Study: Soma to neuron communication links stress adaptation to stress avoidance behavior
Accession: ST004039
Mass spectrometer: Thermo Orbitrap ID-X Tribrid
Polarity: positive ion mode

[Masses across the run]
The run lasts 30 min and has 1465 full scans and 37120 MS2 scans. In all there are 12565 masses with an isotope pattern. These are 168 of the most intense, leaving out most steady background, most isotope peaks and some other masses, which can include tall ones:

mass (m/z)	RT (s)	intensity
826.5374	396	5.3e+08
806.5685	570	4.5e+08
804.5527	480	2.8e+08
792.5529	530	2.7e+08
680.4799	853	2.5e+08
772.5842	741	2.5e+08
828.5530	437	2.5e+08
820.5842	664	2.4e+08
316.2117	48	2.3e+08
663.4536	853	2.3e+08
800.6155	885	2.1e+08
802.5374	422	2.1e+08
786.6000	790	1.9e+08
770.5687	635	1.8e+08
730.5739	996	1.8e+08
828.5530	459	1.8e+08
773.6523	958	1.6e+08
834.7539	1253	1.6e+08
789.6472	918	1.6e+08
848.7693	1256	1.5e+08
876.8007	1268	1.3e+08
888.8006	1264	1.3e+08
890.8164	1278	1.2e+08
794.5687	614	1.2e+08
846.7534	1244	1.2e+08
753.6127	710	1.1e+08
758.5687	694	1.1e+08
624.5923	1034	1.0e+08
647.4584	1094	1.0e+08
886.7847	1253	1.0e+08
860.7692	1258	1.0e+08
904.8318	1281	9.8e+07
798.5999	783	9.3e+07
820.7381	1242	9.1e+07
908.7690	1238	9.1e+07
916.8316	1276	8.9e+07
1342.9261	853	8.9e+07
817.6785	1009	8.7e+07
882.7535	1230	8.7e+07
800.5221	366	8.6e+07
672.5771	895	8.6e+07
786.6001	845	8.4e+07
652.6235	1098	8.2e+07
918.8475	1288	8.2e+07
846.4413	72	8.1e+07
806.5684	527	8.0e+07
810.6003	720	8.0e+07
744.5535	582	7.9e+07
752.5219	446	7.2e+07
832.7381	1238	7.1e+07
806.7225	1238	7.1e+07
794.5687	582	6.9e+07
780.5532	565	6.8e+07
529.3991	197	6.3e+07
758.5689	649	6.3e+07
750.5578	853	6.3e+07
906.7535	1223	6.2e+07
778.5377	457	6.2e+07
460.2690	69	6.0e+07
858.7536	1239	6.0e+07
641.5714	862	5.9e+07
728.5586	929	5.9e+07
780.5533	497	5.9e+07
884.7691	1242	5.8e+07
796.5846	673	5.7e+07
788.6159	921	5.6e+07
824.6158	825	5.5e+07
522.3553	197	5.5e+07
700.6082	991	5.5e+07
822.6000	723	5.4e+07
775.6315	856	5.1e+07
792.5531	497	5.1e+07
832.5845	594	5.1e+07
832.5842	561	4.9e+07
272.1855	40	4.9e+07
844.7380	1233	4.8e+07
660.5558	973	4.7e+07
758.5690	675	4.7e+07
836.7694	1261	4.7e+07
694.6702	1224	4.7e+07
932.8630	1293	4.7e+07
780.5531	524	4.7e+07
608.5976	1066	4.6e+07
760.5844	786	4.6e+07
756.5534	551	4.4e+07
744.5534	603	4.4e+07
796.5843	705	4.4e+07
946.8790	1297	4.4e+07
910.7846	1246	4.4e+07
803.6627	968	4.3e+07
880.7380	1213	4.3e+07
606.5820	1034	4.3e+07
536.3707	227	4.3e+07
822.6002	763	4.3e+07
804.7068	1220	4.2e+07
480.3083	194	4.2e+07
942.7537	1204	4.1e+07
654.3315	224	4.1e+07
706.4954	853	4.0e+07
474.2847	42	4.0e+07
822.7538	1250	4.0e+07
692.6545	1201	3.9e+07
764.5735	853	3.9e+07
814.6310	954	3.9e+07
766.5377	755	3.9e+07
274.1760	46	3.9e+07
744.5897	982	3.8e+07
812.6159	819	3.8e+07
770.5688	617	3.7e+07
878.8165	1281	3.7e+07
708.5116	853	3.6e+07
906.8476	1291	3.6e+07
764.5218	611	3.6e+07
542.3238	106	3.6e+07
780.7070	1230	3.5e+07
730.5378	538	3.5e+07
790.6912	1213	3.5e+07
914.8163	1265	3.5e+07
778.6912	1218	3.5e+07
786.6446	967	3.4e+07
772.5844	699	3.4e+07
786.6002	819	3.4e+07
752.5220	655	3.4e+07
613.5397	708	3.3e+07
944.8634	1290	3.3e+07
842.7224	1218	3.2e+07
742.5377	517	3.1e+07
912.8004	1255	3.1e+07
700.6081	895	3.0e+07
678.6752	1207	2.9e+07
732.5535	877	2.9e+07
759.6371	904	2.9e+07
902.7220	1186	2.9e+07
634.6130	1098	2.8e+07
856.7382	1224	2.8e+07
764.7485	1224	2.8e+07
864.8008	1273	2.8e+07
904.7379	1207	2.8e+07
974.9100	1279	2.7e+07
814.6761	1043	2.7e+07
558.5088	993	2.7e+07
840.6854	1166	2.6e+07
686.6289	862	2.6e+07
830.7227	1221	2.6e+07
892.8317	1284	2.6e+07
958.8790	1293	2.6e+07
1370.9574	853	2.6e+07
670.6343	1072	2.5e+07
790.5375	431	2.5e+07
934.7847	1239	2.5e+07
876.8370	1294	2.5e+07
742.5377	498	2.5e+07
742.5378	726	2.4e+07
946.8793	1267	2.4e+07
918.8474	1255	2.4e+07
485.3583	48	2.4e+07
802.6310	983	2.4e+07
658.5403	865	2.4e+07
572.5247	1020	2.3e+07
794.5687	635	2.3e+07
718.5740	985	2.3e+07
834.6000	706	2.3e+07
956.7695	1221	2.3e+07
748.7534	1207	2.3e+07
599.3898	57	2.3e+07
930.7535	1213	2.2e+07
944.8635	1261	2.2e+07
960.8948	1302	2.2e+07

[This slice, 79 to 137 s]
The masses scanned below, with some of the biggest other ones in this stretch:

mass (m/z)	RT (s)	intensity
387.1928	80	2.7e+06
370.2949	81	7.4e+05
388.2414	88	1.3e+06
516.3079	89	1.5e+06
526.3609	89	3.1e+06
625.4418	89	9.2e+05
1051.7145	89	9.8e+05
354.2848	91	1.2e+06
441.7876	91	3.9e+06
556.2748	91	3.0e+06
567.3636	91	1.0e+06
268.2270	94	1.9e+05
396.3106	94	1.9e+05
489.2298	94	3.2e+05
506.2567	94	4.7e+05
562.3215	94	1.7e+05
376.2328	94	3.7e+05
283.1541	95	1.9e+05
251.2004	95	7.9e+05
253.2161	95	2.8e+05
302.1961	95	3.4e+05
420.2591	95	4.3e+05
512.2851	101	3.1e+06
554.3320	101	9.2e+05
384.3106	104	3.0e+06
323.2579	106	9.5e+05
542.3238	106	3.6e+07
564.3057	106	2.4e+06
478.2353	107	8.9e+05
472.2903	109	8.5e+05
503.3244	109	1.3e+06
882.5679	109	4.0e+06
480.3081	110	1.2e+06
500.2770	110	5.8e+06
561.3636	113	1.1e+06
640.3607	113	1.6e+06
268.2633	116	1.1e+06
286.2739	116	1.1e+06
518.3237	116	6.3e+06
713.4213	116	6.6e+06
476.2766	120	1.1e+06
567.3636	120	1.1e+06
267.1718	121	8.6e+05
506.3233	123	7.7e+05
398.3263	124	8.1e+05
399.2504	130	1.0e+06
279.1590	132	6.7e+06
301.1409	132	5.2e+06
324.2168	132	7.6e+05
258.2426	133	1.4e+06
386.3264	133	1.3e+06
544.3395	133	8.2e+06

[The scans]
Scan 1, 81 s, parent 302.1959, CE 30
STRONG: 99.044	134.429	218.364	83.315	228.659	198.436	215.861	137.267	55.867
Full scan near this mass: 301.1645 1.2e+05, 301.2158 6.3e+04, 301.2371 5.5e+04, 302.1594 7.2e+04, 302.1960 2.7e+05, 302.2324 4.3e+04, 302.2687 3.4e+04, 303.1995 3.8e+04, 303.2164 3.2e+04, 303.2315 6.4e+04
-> Ion formula probably C15H28NO5+. This scan alone may not settle the call. Much of the strong signal is not assigned to this ion.

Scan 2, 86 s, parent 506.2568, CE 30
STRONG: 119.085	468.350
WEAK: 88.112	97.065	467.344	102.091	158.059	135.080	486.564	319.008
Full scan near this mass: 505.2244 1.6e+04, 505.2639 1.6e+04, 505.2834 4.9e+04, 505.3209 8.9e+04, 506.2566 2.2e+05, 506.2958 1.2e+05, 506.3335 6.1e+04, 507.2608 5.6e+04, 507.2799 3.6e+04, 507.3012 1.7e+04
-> Low-mass fragments fit 135.080 C9H11O+, 119.085 C9H11+, 102.091 C5H12NO+, 97.065 C6H9O+, 88.112 C5H14N+. Formula: undetermined. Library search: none.

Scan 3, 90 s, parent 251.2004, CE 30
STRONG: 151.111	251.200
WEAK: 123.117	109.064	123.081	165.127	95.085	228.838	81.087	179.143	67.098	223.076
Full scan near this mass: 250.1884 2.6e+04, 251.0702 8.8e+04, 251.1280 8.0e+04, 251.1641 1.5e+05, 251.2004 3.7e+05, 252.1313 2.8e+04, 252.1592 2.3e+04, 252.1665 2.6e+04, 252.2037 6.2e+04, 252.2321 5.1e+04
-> Ion C16H27O2+, likely [M+H]+ of C16H26O2; structure open. (p = 0.82).
Assigned peaks: 251.200 C16H27O2+ (precursor) | 179.143 C12H19O+ | 165.127 C11H17O+ | 151.111 C10H15O+ | 123.117 C9H15+ | 123.081 C8H11O+ | 109.064 C7H9O+ | 95.085 C7H11+

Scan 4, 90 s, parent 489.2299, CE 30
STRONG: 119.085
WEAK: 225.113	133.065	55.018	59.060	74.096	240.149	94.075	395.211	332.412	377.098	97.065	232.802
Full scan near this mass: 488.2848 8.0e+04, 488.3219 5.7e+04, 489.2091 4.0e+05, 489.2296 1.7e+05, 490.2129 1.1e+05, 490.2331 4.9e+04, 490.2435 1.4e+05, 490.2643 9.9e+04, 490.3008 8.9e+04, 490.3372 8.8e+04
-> Low-mass fragments fit 119.085 C9H11+, 55.018 C3H3O+. Formula: undetermined. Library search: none. The spectrum may be mixed.

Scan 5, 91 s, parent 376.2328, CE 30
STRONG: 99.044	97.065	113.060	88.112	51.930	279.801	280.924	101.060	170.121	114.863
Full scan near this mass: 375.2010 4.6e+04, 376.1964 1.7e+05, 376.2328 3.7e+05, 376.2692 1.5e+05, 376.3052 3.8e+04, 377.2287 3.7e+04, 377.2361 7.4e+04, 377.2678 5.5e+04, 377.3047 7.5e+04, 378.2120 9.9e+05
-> Ion formula probably C18H34NO7+. (p = 0.52) The spectrum may be mixed.
Assigned peaks: 113.060 C6H9O2+ | 101.060 C5H9O2+ | 99.044 C5H7O2+ | 97.065 C6H9O+ | 88.112 C5H14N+

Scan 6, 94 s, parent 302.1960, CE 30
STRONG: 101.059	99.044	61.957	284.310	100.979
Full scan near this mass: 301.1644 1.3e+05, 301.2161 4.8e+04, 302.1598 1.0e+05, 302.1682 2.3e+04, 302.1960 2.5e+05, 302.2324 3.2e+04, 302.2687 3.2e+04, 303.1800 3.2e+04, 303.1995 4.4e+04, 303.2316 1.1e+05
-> Ion formula probably C15H28NO5+. Much of the strong signal is not assigned to this ion.

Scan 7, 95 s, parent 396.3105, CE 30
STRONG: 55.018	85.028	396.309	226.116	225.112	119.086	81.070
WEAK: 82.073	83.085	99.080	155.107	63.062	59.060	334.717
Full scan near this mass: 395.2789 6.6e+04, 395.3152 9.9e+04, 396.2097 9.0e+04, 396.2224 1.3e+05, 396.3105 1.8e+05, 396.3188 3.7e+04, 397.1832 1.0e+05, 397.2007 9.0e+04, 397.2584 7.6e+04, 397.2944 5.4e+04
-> Ion formula probably C23H42NO4+. (p = 0.60) The spectrum may be mixed.
Assigned peaks: 396.309 C23H42NO4+ (precursor) | 225.112 C12H17O4+ | 155.107 C9H15O2+ | 119.086 C9H11+ | 99.080 C6H11O+ | 85.028 C4H5O2+ | 83.085 C6H11+ | 81.070 C6H9+ | 55.018 C3H3O+

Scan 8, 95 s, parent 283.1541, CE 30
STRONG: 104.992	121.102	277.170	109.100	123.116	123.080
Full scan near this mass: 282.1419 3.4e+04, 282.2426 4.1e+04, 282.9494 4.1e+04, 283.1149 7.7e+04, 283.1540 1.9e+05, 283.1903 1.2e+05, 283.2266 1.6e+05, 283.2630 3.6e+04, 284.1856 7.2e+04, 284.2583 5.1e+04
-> Ion formula probably C15H23O5+. This scan alone may not settle the call. (p = 0.89) The spectrum may be mixed.
Assigned peaks: 123.116 C9H15+ | 123.080 C8H11O+ | 121.102 C9H13+ | 109.100 C8H13+

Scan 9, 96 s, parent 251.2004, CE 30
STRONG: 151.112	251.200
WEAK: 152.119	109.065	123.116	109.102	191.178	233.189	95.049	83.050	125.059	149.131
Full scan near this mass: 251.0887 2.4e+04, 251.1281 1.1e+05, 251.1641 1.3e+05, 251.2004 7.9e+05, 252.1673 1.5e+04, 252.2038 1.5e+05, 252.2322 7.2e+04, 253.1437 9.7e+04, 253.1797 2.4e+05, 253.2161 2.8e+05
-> The ion is C16H27O2+. (p = 0.99).
Assigned peaks: 251.200 C16H27O2+ (precursor) | 233.189 C16H25O+ | 191.178 C14H23+ | 151.112 C10H15O+ | 125.059 C7H9O2+ | 123.116 C9H15+ | 109.065 C7H9O+ | 95.049 C6H7O+ | 83.050 C5H7O+

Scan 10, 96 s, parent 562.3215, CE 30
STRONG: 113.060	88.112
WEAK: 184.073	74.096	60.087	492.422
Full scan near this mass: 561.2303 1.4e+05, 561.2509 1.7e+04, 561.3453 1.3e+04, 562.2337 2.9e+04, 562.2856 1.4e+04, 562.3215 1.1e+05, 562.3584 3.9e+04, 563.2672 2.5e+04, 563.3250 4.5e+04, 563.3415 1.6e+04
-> Low-mass fragments fit 113.060 C6H9O2+, 88.112 C5H14N+, 74.096 C4H12N+. Formula: undetermined. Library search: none.

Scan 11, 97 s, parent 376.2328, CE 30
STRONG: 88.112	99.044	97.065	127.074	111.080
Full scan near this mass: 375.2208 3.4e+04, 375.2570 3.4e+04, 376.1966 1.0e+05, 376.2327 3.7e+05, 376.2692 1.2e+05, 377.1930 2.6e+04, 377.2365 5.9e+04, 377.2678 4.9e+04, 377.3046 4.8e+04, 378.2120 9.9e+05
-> Ion formula probably C18H34NO7+. (p = 0.76).
Assigned peaks: 111.080 C7H11O+ | 99.044 C5H7O2+ | 97.065 C6H9O+ | 88.112 C5H14N+

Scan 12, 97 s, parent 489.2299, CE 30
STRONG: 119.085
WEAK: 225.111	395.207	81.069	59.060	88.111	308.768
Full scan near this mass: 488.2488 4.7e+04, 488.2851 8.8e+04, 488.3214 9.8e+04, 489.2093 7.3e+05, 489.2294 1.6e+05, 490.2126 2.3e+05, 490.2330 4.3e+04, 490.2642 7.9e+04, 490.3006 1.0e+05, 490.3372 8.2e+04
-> Low-mass fragments fit 119.085 C9H11+, 88.111 C5H14N+, 81.069 C6H9+, 59.060 C2H7N2+. Formula: undetermined. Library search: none. The spectrum may be mixed.

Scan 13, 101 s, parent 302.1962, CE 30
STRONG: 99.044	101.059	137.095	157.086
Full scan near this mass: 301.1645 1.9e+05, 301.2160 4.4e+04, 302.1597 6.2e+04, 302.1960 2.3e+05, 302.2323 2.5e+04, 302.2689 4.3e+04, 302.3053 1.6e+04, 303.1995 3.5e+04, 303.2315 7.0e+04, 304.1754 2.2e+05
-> The ion is C15H28NO5+. (p = 0.97).
Assigned peaks: 157.086 C8H13O3+ | 137.095 C9H13O+ | 101.059 C5H9O2+ | 99.044 C5H7O2+

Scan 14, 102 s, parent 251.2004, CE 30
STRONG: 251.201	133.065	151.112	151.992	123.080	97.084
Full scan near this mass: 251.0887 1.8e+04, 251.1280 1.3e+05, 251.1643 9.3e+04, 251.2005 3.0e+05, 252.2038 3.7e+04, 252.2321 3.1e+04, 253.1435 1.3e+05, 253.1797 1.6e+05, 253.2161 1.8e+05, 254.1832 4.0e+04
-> The ion is C16H27O2+. (p = 0.93).
Assigned peaks: 251.201 C16H27O2+ (precursor) | 151.112 C10H15O+ | 133.065 C9H9O+ | 123.080 C8H11O+

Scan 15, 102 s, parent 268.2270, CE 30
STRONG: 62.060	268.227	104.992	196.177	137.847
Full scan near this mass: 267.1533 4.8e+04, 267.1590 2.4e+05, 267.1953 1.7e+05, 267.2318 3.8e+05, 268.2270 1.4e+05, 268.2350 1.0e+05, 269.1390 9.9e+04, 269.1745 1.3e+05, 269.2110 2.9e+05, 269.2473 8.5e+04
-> The ion is C16H30NO2+. The spectrum may be mixed.

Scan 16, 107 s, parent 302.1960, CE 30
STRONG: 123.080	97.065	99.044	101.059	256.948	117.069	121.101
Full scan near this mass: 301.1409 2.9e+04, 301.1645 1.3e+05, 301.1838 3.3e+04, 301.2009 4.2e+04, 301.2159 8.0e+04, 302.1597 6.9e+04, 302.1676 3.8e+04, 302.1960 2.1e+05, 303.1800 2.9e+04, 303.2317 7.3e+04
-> The ion is C15H28NO5+. (p = 0.92).
Assigned peaks: 123.080 C8H11O+ | 121.101 C9H13+ | 117.069 C9H9+ | 101.059 C5H9O2+ | 99.044 C5H7O2+ | 97.065 C6H9O+

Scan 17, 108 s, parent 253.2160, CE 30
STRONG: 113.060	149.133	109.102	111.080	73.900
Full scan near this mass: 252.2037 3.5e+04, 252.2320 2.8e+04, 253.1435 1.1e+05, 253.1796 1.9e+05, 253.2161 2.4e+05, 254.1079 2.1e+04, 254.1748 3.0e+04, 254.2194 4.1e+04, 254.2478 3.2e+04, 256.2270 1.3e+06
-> The ion is C16H29O2+. (p = 0.95).
Assigned peaks: 113.060 C6H9O2+ | 111.080 C7H11O+ | 109.102 C8H13+

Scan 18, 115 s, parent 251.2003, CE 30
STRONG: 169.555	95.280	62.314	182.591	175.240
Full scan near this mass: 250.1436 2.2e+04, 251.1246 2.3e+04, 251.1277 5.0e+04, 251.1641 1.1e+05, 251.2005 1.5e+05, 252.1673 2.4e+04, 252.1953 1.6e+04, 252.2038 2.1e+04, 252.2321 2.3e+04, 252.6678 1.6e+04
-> The ion is C16H27O2+. This scan alone may not settle the call. Much of the strong signal is not assigned to this ion. The spectrum may be mixed.

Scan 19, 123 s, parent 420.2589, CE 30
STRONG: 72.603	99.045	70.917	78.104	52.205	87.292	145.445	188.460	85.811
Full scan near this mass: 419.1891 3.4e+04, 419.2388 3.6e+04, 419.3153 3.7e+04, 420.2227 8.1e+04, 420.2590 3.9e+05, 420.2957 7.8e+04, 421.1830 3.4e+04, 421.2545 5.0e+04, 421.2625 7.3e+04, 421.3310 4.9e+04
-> Ion formula probably C20H38NO8+. Much of the strong signal is not assigned to this ion.

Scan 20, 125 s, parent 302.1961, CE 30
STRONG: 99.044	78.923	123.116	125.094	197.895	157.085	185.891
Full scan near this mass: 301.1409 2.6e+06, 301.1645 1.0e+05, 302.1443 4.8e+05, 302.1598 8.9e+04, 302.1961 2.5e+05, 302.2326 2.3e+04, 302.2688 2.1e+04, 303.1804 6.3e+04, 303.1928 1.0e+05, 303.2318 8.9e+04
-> Ion formula probably C15H28NO5+. The spectrum may be mixed.

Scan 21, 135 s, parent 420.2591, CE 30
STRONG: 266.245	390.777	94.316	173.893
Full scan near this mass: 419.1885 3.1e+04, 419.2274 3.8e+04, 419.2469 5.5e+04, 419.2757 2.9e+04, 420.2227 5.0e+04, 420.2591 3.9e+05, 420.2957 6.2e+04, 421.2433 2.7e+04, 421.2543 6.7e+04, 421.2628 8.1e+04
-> Ion formula probably C20H38NO8+. This scan alone may not settle the call. Much of the strong signal is not assigned to this ion.

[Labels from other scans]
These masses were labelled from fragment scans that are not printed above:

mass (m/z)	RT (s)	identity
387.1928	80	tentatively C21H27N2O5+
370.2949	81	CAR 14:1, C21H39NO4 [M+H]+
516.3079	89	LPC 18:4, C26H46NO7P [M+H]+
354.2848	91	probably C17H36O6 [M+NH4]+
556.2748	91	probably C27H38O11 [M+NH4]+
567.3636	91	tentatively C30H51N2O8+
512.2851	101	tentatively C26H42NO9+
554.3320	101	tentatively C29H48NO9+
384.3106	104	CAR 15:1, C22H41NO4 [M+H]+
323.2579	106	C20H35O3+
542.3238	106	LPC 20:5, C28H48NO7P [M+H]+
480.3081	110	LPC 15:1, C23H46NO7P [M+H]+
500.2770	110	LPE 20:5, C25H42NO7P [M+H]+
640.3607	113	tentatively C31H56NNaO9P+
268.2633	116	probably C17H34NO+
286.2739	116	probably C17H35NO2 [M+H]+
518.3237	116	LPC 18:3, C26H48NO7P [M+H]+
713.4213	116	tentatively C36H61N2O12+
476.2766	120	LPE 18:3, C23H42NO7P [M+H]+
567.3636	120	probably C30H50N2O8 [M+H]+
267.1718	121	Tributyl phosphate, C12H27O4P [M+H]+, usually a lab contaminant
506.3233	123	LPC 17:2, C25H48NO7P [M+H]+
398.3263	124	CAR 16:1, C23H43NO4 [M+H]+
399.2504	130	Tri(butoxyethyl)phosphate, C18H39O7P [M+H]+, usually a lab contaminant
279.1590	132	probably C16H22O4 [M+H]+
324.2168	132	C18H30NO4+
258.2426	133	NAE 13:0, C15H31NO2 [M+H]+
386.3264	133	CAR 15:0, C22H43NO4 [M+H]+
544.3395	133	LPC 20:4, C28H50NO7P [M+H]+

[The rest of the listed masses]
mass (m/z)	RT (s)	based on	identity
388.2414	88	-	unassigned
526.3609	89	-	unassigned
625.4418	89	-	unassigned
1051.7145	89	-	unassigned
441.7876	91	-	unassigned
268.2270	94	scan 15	probably C16H30NO2+ (the spectrum may be mixed)
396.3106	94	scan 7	tentatively C23H42NO4+ (the spectrum may be mixed)
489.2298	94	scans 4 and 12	unassigned
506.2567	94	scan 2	unassigned
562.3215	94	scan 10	unassigned
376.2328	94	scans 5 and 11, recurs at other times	tentatively C18H34NO7+ (the spectrum may be mixed) (perhaps background, or a peak's tail)
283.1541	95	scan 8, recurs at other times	tentatively C15H23O5+ (the spectrum may be mixed) (perhaps background, or a peak's tail)
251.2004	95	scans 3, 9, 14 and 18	probably C16H26O2 [M+H]+
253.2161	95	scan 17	C16H29O2+
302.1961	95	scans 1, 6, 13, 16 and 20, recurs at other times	tentatively C15H28NO5+ (the spectrum may be mixed) (perhaps background, or a peak's tail)
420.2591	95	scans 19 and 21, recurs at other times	tentatively C20H38NO8+ (the spectrum may be mixed) (perhaps background, or a peak's tail)
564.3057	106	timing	probably [M+Na]+ of the molecule that gives 542.3238 (LPC 20:5)
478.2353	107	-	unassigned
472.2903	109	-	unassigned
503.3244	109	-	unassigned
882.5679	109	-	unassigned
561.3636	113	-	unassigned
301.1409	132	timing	probably [M+Na]+ of the molecule that gives 279.1590 (C16H22O4)

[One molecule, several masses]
- At 106 s, 2 masses probably come from one molecule, LPC 20:5 (C28H48NO7P): 542.3238 [M+H]+ and 564.3057 [M+Na]+.
- At 132 s, 2 masses probably come from one molecule, C16H22O4: 279.1590 [M+H]+ and 301.1409 [M+Na]+.